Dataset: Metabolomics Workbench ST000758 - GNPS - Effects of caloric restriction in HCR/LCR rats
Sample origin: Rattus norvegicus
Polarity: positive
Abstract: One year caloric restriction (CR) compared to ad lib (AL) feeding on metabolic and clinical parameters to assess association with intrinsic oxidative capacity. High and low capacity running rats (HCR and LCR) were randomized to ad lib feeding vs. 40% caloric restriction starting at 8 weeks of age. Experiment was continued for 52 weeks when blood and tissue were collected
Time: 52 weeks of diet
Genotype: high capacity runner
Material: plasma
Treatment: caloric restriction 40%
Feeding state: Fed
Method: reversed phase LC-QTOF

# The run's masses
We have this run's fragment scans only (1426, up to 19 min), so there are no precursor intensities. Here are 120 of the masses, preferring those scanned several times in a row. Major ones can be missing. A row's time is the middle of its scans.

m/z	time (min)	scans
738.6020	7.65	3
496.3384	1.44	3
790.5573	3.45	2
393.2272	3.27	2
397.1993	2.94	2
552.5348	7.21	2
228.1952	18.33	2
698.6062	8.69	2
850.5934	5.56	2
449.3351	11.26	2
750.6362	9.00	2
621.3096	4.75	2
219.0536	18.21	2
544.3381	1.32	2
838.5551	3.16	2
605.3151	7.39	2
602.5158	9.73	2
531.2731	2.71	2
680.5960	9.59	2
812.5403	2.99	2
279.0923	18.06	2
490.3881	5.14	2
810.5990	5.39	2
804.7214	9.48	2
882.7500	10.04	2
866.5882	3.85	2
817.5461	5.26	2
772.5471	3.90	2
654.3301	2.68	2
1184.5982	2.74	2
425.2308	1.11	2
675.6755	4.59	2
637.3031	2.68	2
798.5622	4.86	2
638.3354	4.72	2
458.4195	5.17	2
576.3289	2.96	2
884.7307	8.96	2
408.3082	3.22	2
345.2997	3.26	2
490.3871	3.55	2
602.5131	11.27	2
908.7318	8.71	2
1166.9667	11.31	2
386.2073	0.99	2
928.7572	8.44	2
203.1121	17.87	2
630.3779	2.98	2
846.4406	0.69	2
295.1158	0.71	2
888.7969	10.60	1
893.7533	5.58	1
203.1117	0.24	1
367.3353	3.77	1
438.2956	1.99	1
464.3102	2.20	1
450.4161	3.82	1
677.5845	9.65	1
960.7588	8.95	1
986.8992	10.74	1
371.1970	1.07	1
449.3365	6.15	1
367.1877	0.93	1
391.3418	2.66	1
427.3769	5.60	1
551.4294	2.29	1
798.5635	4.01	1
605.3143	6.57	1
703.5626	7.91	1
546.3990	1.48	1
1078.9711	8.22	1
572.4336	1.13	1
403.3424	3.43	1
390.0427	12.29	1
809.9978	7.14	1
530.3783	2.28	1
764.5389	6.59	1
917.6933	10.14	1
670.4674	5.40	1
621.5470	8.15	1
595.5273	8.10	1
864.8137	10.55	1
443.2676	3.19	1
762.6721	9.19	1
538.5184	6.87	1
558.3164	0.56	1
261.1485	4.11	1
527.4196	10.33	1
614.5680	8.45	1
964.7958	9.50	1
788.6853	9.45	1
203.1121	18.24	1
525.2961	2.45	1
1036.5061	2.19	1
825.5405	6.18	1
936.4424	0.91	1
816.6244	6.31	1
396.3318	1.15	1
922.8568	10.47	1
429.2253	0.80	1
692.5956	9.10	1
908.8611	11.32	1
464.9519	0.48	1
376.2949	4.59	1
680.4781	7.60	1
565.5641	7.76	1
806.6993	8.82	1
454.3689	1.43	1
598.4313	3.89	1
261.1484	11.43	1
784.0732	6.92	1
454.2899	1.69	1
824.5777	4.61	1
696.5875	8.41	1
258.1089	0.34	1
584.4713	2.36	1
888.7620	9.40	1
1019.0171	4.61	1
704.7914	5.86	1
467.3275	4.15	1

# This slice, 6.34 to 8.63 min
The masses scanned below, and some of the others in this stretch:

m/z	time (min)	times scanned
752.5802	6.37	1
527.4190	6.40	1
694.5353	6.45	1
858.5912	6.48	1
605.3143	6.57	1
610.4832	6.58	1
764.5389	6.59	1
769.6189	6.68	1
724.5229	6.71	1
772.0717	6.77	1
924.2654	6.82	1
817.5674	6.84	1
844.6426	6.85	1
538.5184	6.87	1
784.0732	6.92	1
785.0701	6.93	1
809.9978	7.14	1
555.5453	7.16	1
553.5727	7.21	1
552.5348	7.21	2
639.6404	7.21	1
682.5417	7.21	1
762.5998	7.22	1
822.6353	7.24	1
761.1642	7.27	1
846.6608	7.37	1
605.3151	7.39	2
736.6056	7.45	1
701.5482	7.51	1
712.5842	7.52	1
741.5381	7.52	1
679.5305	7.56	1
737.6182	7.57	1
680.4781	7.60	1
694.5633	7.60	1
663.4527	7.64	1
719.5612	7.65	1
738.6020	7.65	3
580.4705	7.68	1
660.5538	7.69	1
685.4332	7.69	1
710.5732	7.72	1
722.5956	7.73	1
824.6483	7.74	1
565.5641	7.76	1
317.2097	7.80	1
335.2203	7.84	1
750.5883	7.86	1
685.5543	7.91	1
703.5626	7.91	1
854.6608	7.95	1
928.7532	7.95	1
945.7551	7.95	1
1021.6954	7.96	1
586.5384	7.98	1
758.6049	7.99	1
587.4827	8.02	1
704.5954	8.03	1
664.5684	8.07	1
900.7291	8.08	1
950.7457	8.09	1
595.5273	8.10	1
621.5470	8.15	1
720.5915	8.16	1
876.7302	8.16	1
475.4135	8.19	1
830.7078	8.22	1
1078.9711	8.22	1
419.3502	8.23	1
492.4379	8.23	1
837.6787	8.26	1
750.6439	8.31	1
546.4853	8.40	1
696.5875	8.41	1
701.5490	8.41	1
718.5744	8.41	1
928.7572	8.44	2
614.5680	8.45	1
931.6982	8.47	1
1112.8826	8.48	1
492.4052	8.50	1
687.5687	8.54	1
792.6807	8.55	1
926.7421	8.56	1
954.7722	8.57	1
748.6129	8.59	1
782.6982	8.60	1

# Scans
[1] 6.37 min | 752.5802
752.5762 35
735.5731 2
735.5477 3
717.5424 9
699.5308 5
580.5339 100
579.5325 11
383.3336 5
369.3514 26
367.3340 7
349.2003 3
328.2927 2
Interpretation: Ion formula probably C47H78NO6+. This scan alone may not settle the call. (p = 0.76).
Fragment ions:
  367.3340 = C27H43+
  369.3514 = C27H45+
  383.3336 = C27H43O+
  579.5325 = C37H71O4+
  580.5339 = C36H70NO4+
  699.5308 = C47H71O4+ (2 H2O + NH3 lost)
  717.5424 = C47H73O5+ (H2O + NH3 lost)
  752.5762 = precursor

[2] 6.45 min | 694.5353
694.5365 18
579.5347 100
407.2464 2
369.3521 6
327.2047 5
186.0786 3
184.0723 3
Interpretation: Composition C37H77NO8P+; not identified further.

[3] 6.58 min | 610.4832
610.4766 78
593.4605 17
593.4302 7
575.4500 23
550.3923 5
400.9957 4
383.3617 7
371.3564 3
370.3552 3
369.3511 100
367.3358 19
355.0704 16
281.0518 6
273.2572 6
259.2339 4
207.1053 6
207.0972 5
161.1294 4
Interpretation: Neutral losses: NH3 to 593.4605, H2O + NH3 to 575.4500.

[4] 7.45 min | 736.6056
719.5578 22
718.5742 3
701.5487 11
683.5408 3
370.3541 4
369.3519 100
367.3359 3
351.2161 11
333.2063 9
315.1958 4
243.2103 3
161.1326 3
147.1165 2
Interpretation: Formula candidates: C44H82NO7+ 0.45.

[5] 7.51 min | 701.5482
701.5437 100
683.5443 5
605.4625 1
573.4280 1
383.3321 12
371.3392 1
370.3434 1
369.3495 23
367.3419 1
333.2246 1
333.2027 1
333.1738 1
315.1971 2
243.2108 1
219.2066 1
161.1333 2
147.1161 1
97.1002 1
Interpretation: Neutral losses: H2O to 683.5443. By mass alone: 161.1333 C12H17+.

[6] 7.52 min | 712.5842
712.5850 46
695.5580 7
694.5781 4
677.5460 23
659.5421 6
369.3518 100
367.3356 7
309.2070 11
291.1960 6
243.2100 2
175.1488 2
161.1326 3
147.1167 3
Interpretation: C45H78NO5+; most likely C45H74O5 as [M+NH4]+. No structure assigned. (p = 0.82). Class: Steroids and steroid derivatives.
Fragment ions:
  291.1960 = C18H27O3+
  309.2070 = C18H29O4+
  367.3356 = C27H43+
  369.3518 = C27H45+
  659.5421 = C45H71O3+ (2 H2O + NH3 lost)
  677.5460 = C45H73O4+ (H2O + NH3 lost)
  694.5781 = C45H76NO4+ (H2O lost)
  695.5580 = C45H75O5+ (NH3 lost)
  712.5850 = precursor
Chance of each structure for C45H74O5 [M+NH4]+:
  CCCCCC(O)C=CC1C(O)CC(O)C1CC=CCC(=O)OC1CCC2(C)C(=CCC3C2CCC2(C)C(C(C)CCCC(C)C)CCC32)C1: 26%
  other: 74%

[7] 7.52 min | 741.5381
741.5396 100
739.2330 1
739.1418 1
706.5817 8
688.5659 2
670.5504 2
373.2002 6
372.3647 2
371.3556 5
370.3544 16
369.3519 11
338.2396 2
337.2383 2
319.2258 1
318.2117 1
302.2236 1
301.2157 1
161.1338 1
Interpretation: Composition C47H74NaO5+; not identified further. Another ion of the same compound would help confirm this.

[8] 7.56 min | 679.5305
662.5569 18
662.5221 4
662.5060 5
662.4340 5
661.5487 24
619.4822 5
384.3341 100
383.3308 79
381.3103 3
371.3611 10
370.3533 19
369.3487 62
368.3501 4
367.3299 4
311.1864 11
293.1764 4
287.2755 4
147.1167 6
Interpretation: By mass alone: 147.1167 C11H15+. Formula candidates: C38H71N4O6+ 0.10.

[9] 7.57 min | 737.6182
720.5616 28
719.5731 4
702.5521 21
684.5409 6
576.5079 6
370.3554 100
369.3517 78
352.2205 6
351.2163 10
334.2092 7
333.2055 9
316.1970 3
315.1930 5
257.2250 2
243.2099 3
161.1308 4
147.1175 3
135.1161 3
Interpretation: Ion formula probably C47H81N2O4+. Another ion of the same compound would help confirm this. (p = 0.76).
Fragment ions:
  333.2055 = C20H29O4+
  369.3517 = C27H45+

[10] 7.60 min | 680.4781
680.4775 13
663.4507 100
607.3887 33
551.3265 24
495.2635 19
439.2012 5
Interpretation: Likely Tris(2,4-di-tert-butylphenyl)phosphate, CC(C)(C)c1ccc(OP(=O)(Oc2ccc(C(C)(C)C)cc2C(C)(C)C)Oc2ccc(C(C)(C)C)cc2C(C)(C)C)c(C(C)(C)C)c1 or a close isomer (C42H63O4P, [M+NH4]+). (p = 0.78).
Fragment ions:
  439.2012 = C26H32O4P+
  495.2635 = C30H40O4P+
  551.3265 = C34H48O4P+
  607.3887 = C38H56O4P+ (C4H11N lost)
  663.4507 = C42H64O4P+ (NH3 lost)
  680.4775 = precursor
Chance of each structure for C42H63O4P [M+NH4]+:
  Tris(2,4-di-tert-butylphenyl)phosphate, CC(C)(C)c1ccc(OP(=O)(Oc2ccc(C(C)(C)C)cc2C(C)(C)C)Oc2ccc(C(C)(C)C)cc2C(C)(C)C)c(C(C)(C)C)c1: 36%
  tris(3,5-ditert-butylphenyl) phosphate, CC(C)(C)c1cc(OP(=O)(Oc2cc(C(C)(C)C)cc(C(C)(C)C)c2)Oc2cc(C(C)(C)C)cc(C(C)(C)C)c2)cc(C(C)(C)C)c1: 4%
  other: 60%

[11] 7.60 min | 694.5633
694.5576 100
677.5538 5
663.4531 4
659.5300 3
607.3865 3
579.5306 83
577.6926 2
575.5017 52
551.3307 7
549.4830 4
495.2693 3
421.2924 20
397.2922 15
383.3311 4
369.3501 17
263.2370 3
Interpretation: Likely inorganic or metal-containing ion. This scan alone may not settle the call. (p = 0.73)

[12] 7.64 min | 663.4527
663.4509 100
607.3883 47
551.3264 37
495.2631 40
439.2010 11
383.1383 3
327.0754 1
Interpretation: Comes out with scan 10, and together they fit one molecule, C42H63O4P, as [M+NH4]+ there and [M+H]+ here. C42H63O4P, seen as [M+H]+. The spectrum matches Tris(2,4-di-tert-butylphenyl)phosphate, CC(C)(C)c1ccc(OP(=O)(Oc2ccc(C(C)(C)C)cc2C(C)(C)C)Oc2ccc(C(C)(C)C)cc2C(C)(C)C)c(C(C)(C)C)c1 (MSI level 2).
Fragment ions:
  383.1383 = C22H24O4P+
  439.2010 = C26H32O4P+
  495.2631 = C30H40O4P+
  551.3264 = C34H48O4P+
  607.3883 = C38H56O4P+ (C4H8 lost)
  663.4509 = precursor

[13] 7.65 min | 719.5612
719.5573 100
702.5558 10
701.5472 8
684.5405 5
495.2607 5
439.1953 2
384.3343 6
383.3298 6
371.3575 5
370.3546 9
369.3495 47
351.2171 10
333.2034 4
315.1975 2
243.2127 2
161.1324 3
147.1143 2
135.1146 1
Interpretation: Tentatively the lipid CE 20:5;O3 (C47H74O5, [M+H]+). (p = 0.53).
Fragment ions:
  161.1324 = C12H17+
  243.2127 = C18H27+
  351.2171 = C20H31O5+
  369.3495 = C27H45+
  383.3298 = C27H43O+
  701.5472 = C47H73O4+ (H2O lost)
  719.5573 = precursor

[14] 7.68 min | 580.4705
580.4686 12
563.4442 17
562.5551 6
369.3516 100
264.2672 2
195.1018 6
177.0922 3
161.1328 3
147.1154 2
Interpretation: Tentatively CCCCOc1ccc(C(=O)OC2CCC3(C)C(=CCC4C3CCC3(C)C(C(C)CCCC(C)C)CCC43)C2)cc1 or a related isomer (C38H58O3, [M+NH4]+). (p = 0.51).
Fragment ions:
  195.1018 = C11H15O3+
  369.3516 = C27H45+
  563.4442 = C38H59O3+ (NH3 lost)
  580.4686 = precursor
Chance of each structure for C38H58O3 [M+NH4]+:
  CCCCOc1ccc(C(=O)OC2CCC3(C)C(=CCC4C3CCC3(C)C(C(C)CCCC(C)C)CCC43)C2)cc1: 38%
  CC(C)CCCC(C)C1CCC2C3CC=C4CC(OC(=O)c5ccccc5CCCCO)CCC4(C)C3CCC12C: 7%
  other: 55%

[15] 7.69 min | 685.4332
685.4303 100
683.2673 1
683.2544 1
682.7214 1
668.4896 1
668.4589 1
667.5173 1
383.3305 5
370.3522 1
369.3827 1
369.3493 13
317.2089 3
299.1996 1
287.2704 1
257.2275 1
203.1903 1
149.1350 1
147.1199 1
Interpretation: Tentatively Tris(2,4-di-tert-butylphenyl)phosphate, CC(C)(C)c1ccc(OP(=O)(Oc2ccc(C(C)(C)C)cc2C(C)(C)C)Oc2ccc(C(C)(C)C)cc2C(C)(C)C)c(C(C)(C)C)c1 (C42H63O4P, [M+Na]+). Another ion of the same compound would help confirm this. (p = 0.62).
Fragment ions:
  257.2275 = C19H29+
  685.4303 = precursor

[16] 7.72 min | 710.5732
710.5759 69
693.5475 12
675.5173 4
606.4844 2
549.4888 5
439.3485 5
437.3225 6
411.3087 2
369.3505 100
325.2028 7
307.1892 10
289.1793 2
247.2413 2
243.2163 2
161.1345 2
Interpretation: Ion formula probably C45H76NO5+. (p = 0.68).
Fragment ions:
  307.1892 = C18H27O4+
  325.2028 = C18H29O5+
  369.3505 = C27H45+
  549.4888 = C35H65O4+
  693.5475 = C45H73O5+ (NH3 lost)
  710.5759 = precursor

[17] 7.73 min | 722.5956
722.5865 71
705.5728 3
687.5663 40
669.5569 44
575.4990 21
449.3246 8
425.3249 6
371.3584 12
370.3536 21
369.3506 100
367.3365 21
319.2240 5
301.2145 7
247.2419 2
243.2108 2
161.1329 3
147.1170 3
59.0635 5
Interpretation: Ion formula probably C47H78NO4+. What was isolated is the M+2 isotope of that ion.

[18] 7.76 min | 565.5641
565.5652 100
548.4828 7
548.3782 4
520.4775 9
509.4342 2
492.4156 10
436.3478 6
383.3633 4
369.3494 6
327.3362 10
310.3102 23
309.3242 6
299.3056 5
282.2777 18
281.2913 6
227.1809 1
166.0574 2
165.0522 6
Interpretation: Ion formula probably C36H73N2O2+. (p = 0.63).
Fragment ions:
  227.1809 = C17H23+
  282.2777 = C18H36NO+
  299.3056 = C18H39N2O+
  310.3102 = C20H40NO+
  327.3362 = C20H43N2O+
  369.3494 = C22H45N2O2+
  383.3633 = C23H47N2O2+
  565.5652 = precursor
Chance of each structure for C36H72N2O2 [M+H]+:
  N-[2-(hexadecanoylamino)ethyl]octadecanamide, CCCCCCCCCCCCCCCCCC(=O)NCCNC(=O)CCCCCCCCCCCCCCC: 37%
  N-[4-(hexadecanoylamino)butyl]hexadecanamide, CCCCCCCCCCCCCCCC(=O)NCCCCNC(=O)CCCCCCCCCCCCCCC: 10%
  other: 53%

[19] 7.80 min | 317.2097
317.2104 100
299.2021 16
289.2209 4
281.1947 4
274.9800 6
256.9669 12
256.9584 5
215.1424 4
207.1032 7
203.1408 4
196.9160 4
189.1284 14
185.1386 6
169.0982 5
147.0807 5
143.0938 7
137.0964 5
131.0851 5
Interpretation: C20H29O3+; most likely C20H28O3 as [M+H]+. No structure assigned.

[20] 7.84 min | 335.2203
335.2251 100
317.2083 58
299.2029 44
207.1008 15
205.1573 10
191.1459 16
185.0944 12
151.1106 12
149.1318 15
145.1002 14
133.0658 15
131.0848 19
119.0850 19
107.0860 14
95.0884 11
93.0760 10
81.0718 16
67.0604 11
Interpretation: C20H31O4+; most likely C20H30O4 as [M+H]+. No structure assigned.

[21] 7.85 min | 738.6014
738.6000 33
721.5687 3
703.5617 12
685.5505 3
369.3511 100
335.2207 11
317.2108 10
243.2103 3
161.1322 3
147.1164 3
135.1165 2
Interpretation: Tentatively CCCCCC(O)C=CC1C(O)CC(=O)C1CC=CCCCC(=O)OC1CCC2(C)C(=CCC3C2CCC2(C)C(C(C)CCCC(C)C)CCC32)C1 or a related isomer (C47H76O5, [M+NH4]+). (p = 0.51).
Fragment ions:
  317.2108 = C20H29O3+
  335.2207 = C20H31O4+
  369.3511 = C27H45+
  703.5617 = C47H75O4+ (H2O + NH3 lost)
  738.6000 = precursor
Chance of each structure for C47H76O5 [M+NH4]+:
  CCCCCC(O)C=CC1C(O)CC(=O)C1CC=CCCCC(=O)OC1CCC2(C)C(=CCC3C2CCC2(C)C(C(C)CCCC(C)C)CCC32)C1: 30%
  other: 70%

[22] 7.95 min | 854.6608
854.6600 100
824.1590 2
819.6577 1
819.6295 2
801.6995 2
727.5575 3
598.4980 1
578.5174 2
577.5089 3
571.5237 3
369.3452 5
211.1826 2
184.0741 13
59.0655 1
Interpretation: Ion formula probably C49H93NO8P+. (p = 0.80).
Fragment ions:
  184.0741 = C5H15NO4P+
  571.5237 = C35H72O3P+
  578.5174 = C36H68NO4+
  598.4980 = C35H69NO4P+
  819.6295 = C49H88O7P+ (H2O + NH3 lost)
  854.6600 = precursor

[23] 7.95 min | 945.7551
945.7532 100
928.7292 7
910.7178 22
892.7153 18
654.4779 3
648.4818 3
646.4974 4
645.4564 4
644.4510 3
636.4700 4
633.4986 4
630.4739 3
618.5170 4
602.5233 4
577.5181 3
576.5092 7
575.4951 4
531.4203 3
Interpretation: Neutral losses: NH3 to 928.7292, H2O + NH3 to 910.7178.

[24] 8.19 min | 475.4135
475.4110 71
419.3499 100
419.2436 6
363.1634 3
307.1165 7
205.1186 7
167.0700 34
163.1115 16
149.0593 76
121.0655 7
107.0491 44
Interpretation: Tentatively octadecyl 3-(3-tert-butyl-4-hydroxyphenyl)propanoate, CCCCCCCCCCCCCCCCCCOC(=O)CCc1ccc(O)c(C(C)(C)C)c1 or a related isomer (C31H54O3, [M+H]+). (p = 0.58). Class: Fatty Acyls.
Fragment ions:
  107.0491 = C7H7O+
  121.0655 = C8H9O+
  149.0593 = C9H9O2+
  163.1115 = C11H15O+
  167.0700 = C9H11O3+
  419.3499 = C27H47O3+ (C4H8 lost)
  475.4110 = precursor

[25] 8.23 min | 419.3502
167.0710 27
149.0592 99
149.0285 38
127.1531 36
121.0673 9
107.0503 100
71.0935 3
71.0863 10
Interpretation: Composition C27H47O3+; not identified further. May be an in-source fragment. (p = 0.99).
Fragment ions:
  71.0863 = C5H11+
  107.0503 = C7H7O+
  149.0592 = C9H9O2+
  167.0710 = C9H11O3+

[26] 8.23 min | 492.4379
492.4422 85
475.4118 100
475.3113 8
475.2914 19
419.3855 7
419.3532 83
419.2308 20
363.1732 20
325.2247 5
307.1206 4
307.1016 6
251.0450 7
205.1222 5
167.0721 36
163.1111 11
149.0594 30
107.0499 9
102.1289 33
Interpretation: Appears at about the same time as scan 24, and together they fit one molecule, C31H54O3, as [M+H]+ there and [M+NH4]+ here. So this ion is probably C31H58NO3+.
Fragment ions:
  107.0499 = C7H7O+
  149.0594 = C9H9O2+
  163.1111 = C11H15O+
  205.1222 = C13H17O2+
  419.3532 = C27H47O3+ (C4H11N lost)
  419.3855 = C28H51O2+ (C3H7NO lost)
  475.4118 = C31H55O3+ (NH3 lost)
  492.4422 = precursor

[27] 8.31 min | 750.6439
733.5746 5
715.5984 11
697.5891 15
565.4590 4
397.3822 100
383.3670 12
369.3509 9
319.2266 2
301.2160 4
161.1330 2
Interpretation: Formula candidates: C41H89N3O6P+ 0.21.

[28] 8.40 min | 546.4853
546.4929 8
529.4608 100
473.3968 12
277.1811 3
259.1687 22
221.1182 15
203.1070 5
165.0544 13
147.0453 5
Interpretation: Composition C35H64NO3+; not identified further. (p = 1.00).
Fragment ions:
  147.0453 = C9H7O2+
  165.0544 = C9H9O3+
  203.1070 = C13H15O2+
  221.1182 = C13H17O3+
  259.1687 = C17H23O2+
  473.3968 = C31H53O3+ (C4H11N lost)
  529.4608 = C35H61O3+ (NH3 lost)
  546.4929 = precursor

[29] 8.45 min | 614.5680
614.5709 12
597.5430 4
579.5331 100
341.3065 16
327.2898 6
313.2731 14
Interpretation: Ion formula probably C37H76NO5+.
Fragment ions:
  313.2731 = C19H37O3+
  327.2898 = C20H39O3+
  341.3065 = C21H41O3+
  579.5331 = C37H71O4+ (H2O + NH3 lost)
  597.5430 = C37H73O5+ (NH3 lost)
  614.5709 = precursor

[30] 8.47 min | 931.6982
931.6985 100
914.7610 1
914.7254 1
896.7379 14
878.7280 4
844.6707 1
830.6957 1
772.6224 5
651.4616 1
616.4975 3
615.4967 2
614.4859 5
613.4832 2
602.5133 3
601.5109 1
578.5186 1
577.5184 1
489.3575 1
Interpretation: Ion formula probably C57H96NaO8+. Another ion of the same compound would help confirm this.

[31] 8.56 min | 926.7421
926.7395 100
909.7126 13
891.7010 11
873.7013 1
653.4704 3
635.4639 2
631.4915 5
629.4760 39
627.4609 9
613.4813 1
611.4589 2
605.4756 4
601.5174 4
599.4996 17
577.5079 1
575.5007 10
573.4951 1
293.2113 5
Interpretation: Composition C55H101NNaO8+; not identified further. Another ion of the same compound would help confirm this. (p = 0.96).
Fragment ions:
  627.4609 = C37H64NaO6+
  909.7126 = C55H98NaO8+ (NH3 lost)
  926.7395 = precursor

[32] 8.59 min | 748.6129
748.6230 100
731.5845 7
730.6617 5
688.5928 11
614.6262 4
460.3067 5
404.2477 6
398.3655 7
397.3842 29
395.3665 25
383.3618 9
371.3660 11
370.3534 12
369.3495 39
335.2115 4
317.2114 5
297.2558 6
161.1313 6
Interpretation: Tentatively the lipid CE 22:6;O2 (C49H76O4, [M+NH4]+). What was isolated is the M+2 isotope of that ion. (p = 0.50)

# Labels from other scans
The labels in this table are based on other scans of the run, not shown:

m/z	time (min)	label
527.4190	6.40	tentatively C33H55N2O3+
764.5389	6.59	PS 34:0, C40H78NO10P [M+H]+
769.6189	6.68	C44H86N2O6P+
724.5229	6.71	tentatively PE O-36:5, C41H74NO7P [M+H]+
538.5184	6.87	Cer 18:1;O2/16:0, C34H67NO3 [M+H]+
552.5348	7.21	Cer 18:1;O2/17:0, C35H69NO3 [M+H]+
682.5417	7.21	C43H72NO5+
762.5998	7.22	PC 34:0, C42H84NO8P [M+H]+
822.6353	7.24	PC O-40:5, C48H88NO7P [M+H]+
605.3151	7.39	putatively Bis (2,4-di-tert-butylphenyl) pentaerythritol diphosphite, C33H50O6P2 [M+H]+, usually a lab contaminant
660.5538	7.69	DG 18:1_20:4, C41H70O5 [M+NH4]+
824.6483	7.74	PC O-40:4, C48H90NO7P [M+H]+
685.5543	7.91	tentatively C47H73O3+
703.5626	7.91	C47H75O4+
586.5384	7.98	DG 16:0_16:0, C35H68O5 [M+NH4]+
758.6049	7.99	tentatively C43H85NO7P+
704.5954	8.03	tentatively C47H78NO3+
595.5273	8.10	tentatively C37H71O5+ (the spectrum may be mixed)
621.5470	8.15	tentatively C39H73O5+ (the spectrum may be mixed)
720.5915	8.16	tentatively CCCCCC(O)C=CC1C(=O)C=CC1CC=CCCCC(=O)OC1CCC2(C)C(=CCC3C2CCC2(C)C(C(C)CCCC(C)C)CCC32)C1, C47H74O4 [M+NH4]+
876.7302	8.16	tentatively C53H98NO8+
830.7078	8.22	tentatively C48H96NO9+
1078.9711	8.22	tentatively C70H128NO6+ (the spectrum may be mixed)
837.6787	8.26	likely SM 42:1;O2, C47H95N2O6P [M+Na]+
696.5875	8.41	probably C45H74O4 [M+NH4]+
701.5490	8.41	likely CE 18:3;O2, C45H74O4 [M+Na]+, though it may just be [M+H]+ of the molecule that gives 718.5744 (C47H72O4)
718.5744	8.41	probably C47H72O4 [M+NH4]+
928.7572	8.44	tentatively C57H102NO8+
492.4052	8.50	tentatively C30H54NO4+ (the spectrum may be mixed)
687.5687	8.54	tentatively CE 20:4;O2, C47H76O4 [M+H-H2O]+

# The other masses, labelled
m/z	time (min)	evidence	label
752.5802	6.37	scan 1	tentatively C47H78NO6+
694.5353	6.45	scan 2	probably C37H77NO8P+
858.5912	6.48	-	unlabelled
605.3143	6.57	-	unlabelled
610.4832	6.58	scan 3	unlabelled
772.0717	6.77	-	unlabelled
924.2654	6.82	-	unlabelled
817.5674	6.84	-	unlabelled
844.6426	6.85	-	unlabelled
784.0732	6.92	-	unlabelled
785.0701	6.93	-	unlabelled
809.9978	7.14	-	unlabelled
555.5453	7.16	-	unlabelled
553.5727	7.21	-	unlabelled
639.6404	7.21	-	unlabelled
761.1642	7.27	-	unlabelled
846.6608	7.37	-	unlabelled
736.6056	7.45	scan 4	unlabelled
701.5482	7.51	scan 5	unlabelled
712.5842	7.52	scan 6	probably C45H74O5 [M+NH4]+
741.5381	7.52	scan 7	probably C47H74NaO5+
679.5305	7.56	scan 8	unlabelled
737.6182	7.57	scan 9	tentatively C47H81N2O4+
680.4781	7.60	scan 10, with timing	probably [M+NH4]+ of the molecule that gives 663.4527 (putatively Tris(2,4-di-tert-butylphenyl)phosphate), usually a lab contaminant
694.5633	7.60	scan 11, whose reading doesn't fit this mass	unlabelled
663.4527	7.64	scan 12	putatively Tris(2,4-di-tert-butylphenyl)phosphate, C42H63O4P [M+H]+, usually a lab contaminant
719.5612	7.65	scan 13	tentatively CE 20:5;O3, C47H74O5 [M+H]+
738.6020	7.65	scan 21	tentatively CCCCCC(O)C=CC1C(O)CC(=O)C1CC=CCCCC(=O)OC1CCC2(C)C(=CCC3C2CCC2(C)C(C(C)CCCC(C)C)CCC32)C1 or an isomer, C47H76O5 [M+NH4]+
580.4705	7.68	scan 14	tentatively CCCCOc1ccc(C(=O)OC2CCC3(C)C(=CCC4C3CCC3(C)C(C(C)CCCC(C)C)CCC43)C2)cc1 or an isomer, C38H58O3 [M+NH4]+
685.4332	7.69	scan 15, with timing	probably [M+Na]+ of the molecule that gives 663.4527 (putatively Tris(2,4-di-tert-butylphenyl)phosphate), usually a lab contaminant
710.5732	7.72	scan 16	tentatively C45H76NO5+
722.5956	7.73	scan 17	perhaps an isotope peak of C47H78NO4+
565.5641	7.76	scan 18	tentatively C36H73N2O2+
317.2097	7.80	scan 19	probably C20H28O3 [M+H]+
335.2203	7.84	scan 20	probably C20H30O4 [M+H]+
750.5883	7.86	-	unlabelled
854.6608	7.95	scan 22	tentatively C49H93NO8P+
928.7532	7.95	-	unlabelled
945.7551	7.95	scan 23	unlabelled
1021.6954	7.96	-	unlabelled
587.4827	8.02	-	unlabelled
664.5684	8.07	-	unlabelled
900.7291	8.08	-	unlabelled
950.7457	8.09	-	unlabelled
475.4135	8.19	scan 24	tentatively octadecyl 3-(3-tert-butyl-4-hydroxyphenyl)propanoate or an isomer, C31H54O3 [M+H]+, usually a lab contaminant
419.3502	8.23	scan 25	C27H47O3+
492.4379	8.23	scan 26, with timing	probably [M+NH4]+ of the molecule that gives 475.4135 (C31H54O3), usually a lab contaminant
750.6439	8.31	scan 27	unlabelled
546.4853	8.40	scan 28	C35H64NO3+
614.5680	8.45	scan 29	tentatively C37H76NO5+
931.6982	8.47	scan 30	tentatively C57H96NaO8+
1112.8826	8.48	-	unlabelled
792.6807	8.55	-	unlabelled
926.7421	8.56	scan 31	probably C55H101NNaO8+
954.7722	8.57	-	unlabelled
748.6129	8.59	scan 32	perhaps an isotope peak of C49H80NO4+
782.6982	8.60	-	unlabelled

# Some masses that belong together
- At 7.64 min, 3 masses probably come from one molecule, putatively Tris(2,4-di-tert-butylphenyl)phosphate (C42H63O4P), usually a lab contaminant: 663.4527 [M+H]+, 685.4332 [M+Na]+ and 680.4781 [M+NH4]+.
- At 8.19 min, 2 masses probably come from one molecule, tentatively octadecyl 3-(3-tert-butyl-4-hydroxyphenyl)propanoate or an isomer (C31H54O3), usually a lab contaminant: 475.4135 [M+H]+ and 492.4379 [M+NH4]+.